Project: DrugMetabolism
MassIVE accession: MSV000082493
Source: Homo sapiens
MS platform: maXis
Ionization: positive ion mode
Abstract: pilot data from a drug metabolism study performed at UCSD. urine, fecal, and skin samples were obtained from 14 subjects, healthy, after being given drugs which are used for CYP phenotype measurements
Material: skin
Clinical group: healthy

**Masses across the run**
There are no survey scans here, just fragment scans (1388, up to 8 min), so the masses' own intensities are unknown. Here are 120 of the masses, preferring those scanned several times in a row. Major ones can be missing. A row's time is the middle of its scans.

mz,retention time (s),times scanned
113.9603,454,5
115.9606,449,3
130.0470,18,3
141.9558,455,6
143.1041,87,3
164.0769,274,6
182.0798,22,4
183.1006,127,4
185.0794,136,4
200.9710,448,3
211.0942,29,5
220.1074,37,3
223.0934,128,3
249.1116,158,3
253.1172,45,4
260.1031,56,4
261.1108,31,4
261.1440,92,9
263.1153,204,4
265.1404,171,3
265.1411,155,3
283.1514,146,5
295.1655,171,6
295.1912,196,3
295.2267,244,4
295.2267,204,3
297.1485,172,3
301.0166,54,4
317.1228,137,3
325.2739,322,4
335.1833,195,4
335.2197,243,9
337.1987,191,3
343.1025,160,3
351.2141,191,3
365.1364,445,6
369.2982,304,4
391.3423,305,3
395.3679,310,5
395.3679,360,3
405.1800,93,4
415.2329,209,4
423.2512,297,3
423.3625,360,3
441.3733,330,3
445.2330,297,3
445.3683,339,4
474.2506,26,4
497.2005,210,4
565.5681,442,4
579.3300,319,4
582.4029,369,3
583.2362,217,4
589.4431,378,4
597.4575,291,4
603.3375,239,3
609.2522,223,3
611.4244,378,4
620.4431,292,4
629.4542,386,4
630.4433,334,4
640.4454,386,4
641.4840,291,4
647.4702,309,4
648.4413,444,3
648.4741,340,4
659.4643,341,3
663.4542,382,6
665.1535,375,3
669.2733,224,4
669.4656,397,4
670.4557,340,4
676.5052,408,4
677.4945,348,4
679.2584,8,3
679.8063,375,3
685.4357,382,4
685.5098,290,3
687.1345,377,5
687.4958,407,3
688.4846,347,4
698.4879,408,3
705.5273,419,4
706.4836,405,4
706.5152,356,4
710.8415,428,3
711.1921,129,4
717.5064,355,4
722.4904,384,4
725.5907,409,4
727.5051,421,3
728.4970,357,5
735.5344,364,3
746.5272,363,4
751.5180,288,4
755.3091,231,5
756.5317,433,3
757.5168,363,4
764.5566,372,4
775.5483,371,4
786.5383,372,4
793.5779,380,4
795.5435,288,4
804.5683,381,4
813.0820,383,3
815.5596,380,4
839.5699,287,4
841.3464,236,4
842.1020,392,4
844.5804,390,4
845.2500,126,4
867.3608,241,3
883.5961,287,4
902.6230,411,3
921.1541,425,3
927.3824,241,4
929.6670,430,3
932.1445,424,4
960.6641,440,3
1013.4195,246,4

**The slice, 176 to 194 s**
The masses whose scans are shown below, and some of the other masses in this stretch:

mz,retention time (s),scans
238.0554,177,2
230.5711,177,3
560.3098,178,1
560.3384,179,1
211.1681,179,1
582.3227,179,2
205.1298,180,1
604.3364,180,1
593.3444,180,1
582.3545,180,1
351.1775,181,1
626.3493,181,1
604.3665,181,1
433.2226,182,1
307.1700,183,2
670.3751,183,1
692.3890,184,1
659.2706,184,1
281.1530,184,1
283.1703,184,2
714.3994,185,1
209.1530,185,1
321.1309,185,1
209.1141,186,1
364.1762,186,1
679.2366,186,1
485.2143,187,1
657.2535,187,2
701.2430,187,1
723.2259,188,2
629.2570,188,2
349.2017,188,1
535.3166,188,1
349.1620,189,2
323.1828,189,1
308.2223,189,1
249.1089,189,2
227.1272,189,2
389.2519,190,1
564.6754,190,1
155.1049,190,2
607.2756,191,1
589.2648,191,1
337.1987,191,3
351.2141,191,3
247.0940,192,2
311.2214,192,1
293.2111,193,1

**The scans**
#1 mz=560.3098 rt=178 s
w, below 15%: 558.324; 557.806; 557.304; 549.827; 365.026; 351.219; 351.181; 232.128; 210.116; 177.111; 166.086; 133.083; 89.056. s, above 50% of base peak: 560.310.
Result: Best ion formula, uncertain: C27H46NO11+. This scan alone may not settle the call.

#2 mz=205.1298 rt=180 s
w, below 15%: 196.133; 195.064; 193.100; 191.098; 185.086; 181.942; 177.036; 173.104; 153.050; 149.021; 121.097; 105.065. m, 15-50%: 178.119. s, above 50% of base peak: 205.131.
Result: Ion formula C10H18N2NaO+; adduct and structure open. This scan alone may not settle the call.

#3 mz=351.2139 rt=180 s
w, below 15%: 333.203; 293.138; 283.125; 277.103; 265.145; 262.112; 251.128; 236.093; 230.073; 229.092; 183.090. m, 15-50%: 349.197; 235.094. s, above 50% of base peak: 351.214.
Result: Best ion formula, uncertain: C20H31O5+. This scan alone may not settle the call.
Assigned peaks:
- 351.214 = precursor
- 333.203 = C20H29O4+ (loss of H2O)
- 293.138 = C16H21O5+ (loss of C4H10)
- 265.145 = C15H21O4+ (loss of C5H10O)
- 251.128 = C14H19O4+ (loss of C6H12O)
- 235.094 = C13H15O4+ (loss of C7H16O)

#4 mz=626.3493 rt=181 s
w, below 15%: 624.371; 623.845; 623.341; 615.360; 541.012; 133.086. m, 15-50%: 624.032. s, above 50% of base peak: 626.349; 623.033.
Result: Best ion formula, uncertain: C32H52NO11+. This scan alone may not settle the call. Much of the strong signal is not assigned to this ion.

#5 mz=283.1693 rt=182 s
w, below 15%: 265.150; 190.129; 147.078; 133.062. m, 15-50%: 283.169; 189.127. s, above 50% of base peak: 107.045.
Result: Best ion formula, uncertain: C19H23O2+. This scan alone may not settle the call. Much of the strong signal is not assigned to this ion.

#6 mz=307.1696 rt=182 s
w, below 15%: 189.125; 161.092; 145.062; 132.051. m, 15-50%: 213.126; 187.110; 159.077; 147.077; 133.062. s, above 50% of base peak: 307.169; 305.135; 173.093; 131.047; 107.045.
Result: Ion formula C21H23O2+; adduct and structure open. This scan alone may not settle the call. Much of the strong signal is not assigned to this ion.

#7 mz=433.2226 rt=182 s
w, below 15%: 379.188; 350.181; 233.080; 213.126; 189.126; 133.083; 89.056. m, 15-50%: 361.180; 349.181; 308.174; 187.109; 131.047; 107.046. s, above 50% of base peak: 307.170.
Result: Ion C24H33O7+, likely [M+H]+ of C24H32O7; structure open.
Assigned peaks:
- 379.188 = C24H27O4+ (loss of 3 H2O)
- 361.180 = C24H25O3+
- 349.181 = C23H25O3+
- 307.170 = C21H23O2+
- 233.080 = C13H13O4+
- 213.126 = C15H17O+
- 189.126 = C13H17O+
- 187.109 = C13H15O+

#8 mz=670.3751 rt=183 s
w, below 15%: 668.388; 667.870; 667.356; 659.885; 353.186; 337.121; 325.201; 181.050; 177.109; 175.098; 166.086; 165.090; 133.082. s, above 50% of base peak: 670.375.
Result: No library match. No confident formula.

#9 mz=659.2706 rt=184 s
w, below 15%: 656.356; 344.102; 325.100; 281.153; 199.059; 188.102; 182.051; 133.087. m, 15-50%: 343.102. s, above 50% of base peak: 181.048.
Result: Ion C34H43O13+, likely [M+H]+ of C34H42O13; structure open.
Ranked candidates for C34H42O13 [M+H]+:
- COc1cc(C(=O)OCC2OC(OC(CCc3ccc(O)cc3)CC(O)CCc3ccc(O)cc3)C(O)C(O)C2O)cc(OC)c1O (in silico) 17%
- none of these 83%
Assigned peaks:
- 343.102 = C15H19O9+
- 281.153 = C19H21O2+
- 199.059 = C9H11O5+
- 181.048 = C9H9O4+

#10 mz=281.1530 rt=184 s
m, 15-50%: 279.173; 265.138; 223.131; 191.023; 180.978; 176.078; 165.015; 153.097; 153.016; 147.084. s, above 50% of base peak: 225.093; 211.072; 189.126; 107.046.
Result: Best ion formula, uncertain: C19H21O2+. This scan alone may not settle the call.

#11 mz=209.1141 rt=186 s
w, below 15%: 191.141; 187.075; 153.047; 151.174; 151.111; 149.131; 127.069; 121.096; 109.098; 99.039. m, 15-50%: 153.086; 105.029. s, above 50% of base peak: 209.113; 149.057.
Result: Best ion formula, uncertain: C10H18NaO3+. This scan alone may not settle the call.
Assigned peaks:
- 209.113 = precursor
- 151.111 = C10H15O+
- 149.057 = C7H10NaO2+ (loss of C3H8O)
- 105.029 = C5H6NaO+ (loss of C5H12O2)

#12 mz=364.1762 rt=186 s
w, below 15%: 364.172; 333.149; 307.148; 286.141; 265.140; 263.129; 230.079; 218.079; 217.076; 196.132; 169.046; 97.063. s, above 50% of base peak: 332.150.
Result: Best ion formula, uncertain: C19H26NO6+.
Assigned peaks:
- 364.172 = precursor
- 332.150 = C18H22NO5+ (loss of CH4O)
- 286.141 = C17H20NO3+ (loss of C2H6O3)
- 265.140 = C15H21O4+ (loss of C4H5NO2)
- 263.129 = C15H19O4+ (loss of C4H7NO2)
- 230.079 = C13H12NO3+ (loss of C6H14O3)
- 218.079 = C12H12NO3+ (loss of C7H14O3)
- 196.132 = C11H18NO2+ (loss of C8H8O4)
- 97.063 = C6H9O+

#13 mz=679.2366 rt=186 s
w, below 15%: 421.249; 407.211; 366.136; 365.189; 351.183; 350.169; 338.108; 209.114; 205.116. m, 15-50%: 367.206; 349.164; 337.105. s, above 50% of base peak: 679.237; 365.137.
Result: Best ion formula, uncertain: C34H40NaO13+. Another ion of the same compound would help confirm this.
Assigned peaks:
- 679.237 = precursor
- 209.114 = C10H18NaO3+

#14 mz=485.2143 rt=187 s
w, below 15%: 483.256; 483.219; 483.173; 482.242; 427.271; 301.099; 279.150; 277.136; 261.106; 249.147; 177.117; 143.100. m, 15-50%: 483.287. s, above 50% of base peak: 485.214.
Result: Ion formula C25H34NaO8+; adduct and structure open. Another ion of the same compound would help confirm this.

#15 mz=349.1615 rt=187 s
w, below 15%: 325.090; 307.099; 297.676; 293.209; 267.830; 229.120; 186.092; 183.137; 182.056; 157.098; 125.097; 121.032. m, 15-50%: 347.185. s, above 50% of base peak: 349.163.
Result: Best ion formula, uncertain: C19H25O6+. This spectrum alone may not be enough to confirm it.

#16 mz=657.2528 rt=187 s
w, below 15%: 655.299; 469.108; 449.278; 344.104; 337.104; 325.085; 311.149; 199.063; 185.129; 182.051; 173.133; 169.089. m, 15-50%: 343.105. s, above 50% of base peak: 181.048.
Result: Best ion formula, uncertain: C34H41O13+. This scan alone may not settle the call.
Assigned peaks:
- 469.108 = C24H21O10+ (loss of C10H20O3)
- 337.104 = C20H17O5+
- 325.085 = C22H13O3+
- 311.149 = C16H23O6+
- 181.048 = C9H9O4+
- 173.133 = C13H17+

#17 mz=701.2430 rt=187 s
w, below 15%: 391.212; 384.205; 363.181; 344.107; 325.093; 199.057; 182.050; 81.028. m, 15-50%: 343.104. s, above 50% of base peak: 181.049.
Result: Ion C35H41O15+, likely [M+H]+ of C35H40O15; structure open.
Ranked candidates for C35H40O15 [M+H]+:
- COc1cc(C2OCC3C(c4ccc(OC5OC(COC(=O)c6cc(OC)c(O)c(OC)c6)C(O)C(O)C5O)c(OC)c4)OCC23)ccc1O (in silico) 19%
- none of these 81%
Assigned peaks:
- 391.212 = C22H31O6+
- 363.181 = C20H27O6+
- 343.104 = C15H19O9+
- 325.093 = C15H17O8+
- 181.049 = C9H9O4+

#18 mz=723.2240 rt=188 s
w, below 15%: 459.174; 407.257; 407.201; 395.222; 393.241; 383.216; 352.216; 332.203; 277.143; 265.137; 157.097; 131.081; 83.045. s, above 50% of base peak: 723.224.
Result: Appears at about the same time as scan 17, and the two masses fit one molecule, C35H40O15, as [M+H]+ there and [M+Na]+ here. That would make the ion C35H40NaO15+.
Assigned peaks:
- 723.224 = precursor
- 83.045 = C3H8NaO+

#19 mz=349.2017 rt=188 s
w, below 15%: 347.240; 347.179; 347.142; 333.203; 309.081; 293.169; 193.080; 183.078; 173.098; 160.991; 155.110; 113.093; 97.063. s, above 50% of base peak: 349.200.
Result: Ion formula C20H29O5+; adduct and structure open. This scan alone may not settle the call.

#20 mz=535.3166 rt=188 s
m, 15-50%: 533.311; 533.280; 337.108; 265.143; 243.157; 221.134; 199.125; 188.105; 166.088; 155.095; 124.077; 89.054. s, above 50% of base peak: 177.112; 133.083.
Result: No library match. No confident formula. Small ions: 124.077 C7H10NO+.

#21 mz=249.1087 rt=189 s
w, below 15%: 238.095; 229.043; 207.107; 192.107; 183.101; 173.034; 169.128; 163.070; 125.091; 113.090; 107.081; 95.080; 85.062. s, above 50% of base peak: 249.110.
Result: Ion formula C12H18NaO4+; adduct and structure open. Another ion of the same compound would help confirm this.

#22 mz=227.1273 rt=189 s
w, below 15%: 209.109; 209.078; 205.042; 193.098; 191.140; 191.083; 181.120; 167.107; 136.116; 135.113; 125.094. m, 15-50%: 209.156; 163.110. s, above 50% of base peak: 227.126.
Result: Best ion formula, uncertain: C12H19O4+.

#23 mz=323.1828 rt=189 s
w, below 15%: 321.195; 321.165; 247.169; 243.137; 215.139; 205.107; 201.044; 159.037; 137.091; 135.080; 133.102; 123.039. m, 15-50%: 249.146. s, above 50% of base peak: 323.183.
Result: Best ion formula, uncertain: C18H27O5+. This spectrum alone may not be enough to confirm it.

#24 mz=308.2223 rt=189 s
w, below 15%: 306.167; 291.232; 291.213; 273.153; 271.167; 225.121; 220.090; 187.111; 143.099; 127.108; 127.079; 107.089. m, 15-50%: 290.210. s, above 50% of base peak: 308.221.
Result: Best ion formula, uncertain: C18H30NO3+.

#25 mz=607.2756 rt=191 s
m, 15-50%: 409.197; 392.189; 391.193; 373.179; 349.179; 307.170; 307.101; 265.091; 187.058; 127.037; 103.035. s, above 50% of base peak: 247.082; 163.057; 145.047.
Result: Ion C31H43O12+, likely [M+H]+ of C31H42O12; structure open.
Assigned peaks:
- 409.197 = C25H29O5+ (loss of C6H14O7)
- 391.193 = C18H31O9+
- 349.179 = C23H25O3+
- 307.170 = C21H23O2+
- 307.101 = C12H19O9+
- 265.091 = C10H17O8+
- 247.082 = C10H15O7+
- 187.058 = C8H11O5+
- 127.037 = C6H7O3+

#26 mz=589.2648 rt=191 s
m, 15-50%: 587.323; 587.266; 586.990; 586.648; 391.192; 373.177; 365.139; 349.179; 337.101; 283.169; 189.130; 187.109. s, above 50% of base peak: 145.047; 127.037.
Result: Comes out with scan 25, and the two masses fit one molecule, C31H42O12, as [M+H]+ there and [M+H-H2O]+ here. That would make the ion C31H41O11+.

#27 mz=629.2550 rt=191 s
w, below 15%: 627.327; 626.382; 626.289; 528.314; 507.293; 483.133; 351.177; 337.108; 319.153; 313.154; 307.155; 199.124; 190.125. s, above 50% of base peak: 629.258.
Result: Appears at about the same time as scan 25, and the two masses fit one molecule, C31H42O12, as [M+H]+ there and [M+Na]+ here. Without that clue: Best ion formula, uncertain: C33H41O12+. This scan alone may not settle the call.

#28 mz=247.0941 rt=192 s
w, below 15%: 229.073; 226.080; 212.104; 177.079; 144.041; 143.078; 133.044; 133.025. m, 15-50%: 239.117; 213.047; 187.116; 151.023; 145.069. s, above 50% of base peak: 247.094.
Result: Best ion formula, uncertain: C12H16NaO4+. This scan alone may not settle the call.

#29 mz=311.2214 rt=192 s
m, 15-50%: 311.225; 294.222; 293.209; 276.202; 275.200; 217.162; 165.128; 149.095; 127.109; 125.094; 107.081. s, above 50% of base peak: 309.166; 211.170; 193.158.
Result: Best ion formula, uncertain: C18H31O4+.

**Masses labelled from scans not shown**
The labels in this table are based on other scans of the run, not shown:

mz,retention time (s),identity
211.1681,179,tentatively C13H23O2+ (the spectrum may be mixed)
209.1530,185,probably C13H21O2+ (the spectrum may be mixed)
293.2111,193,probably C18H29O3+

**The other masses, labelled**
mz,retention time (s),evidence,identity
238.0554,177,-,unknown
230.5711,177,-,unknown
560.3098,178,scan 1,tentatively C27H46NO11+
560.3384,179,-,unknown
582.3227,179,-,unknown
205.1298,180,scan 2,probably C10H18N2NaO+
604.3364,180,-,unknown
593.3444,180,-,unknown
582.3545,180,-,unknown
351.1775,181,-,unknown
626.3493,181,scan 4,tentatively C32H52NO11+ (the spectrum may be mixed)
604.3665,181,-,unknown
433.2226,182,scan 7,probably C24H32O7 [M+H]+
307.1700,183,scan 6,probably C21H23O2+ (the spectrum may be mixed)
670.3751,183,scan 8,unknown
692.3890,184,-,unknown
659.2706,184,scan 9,probably C34H42O13 [M+H]+
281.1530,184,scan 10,tentatively C19H21O2+
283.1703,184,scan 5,tentatively C19H23O2+ (the spectrum may be mixed)
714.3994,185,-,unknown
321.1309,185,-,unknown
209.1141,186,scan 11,tentatively C10H18NaO3+
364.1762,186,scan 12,tentatively C19H26NO6+
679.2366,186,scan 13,tentatively C34H40NaO13+
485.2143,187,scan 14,probably C25H34NaO8+
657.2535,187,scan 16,tentatively C34H41O13+
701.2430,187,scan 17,probably C35H40O15 [M+H]+
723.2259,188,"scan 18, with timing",probably [M+Na]+ of the molecule that gives 701.2430 (C35H40O15)
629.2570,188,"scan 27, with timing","tentatively C33H41O12+, though it may just be [M+Na]+ of the molecule that gives 607.2756 (C31H42O12)"
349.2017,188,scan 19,probably C20H29O5+
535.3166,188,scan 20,unknown
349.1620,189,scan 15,tentatively C19H25O6+
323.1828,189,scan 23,tentatively C18H27O5+
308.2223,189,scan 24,tentatively C18H30NO3+
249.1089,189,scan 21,probably C12H18NaO4+
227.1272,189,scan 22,tentatively C12H19O4+
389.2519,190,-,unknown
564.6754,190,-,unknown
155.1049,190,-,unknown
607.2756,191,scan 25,probably C31H42O12 [M+H]+
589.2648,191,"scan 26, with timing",probably [M+H-H2O]+ of the molecule that gives 607.2756 (C31H42O12)
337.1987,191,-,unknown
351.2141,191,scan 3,tentatively C20H31O5+
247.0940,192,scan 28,tentatively C12H16NaO4+
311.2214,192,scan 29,tentatively C18H31O4+

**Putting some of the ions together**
- At 187 s, 2 masses probably come from one molecule, C35H40O15: 701.2430 [M+H]+ and 723.2259 [M+Na]+.
- At 191 s, 2 masses probably come from one molecule, C31H42O12: 607.2756 [M+H]+ and 589.2648 [M+H-H2O]+.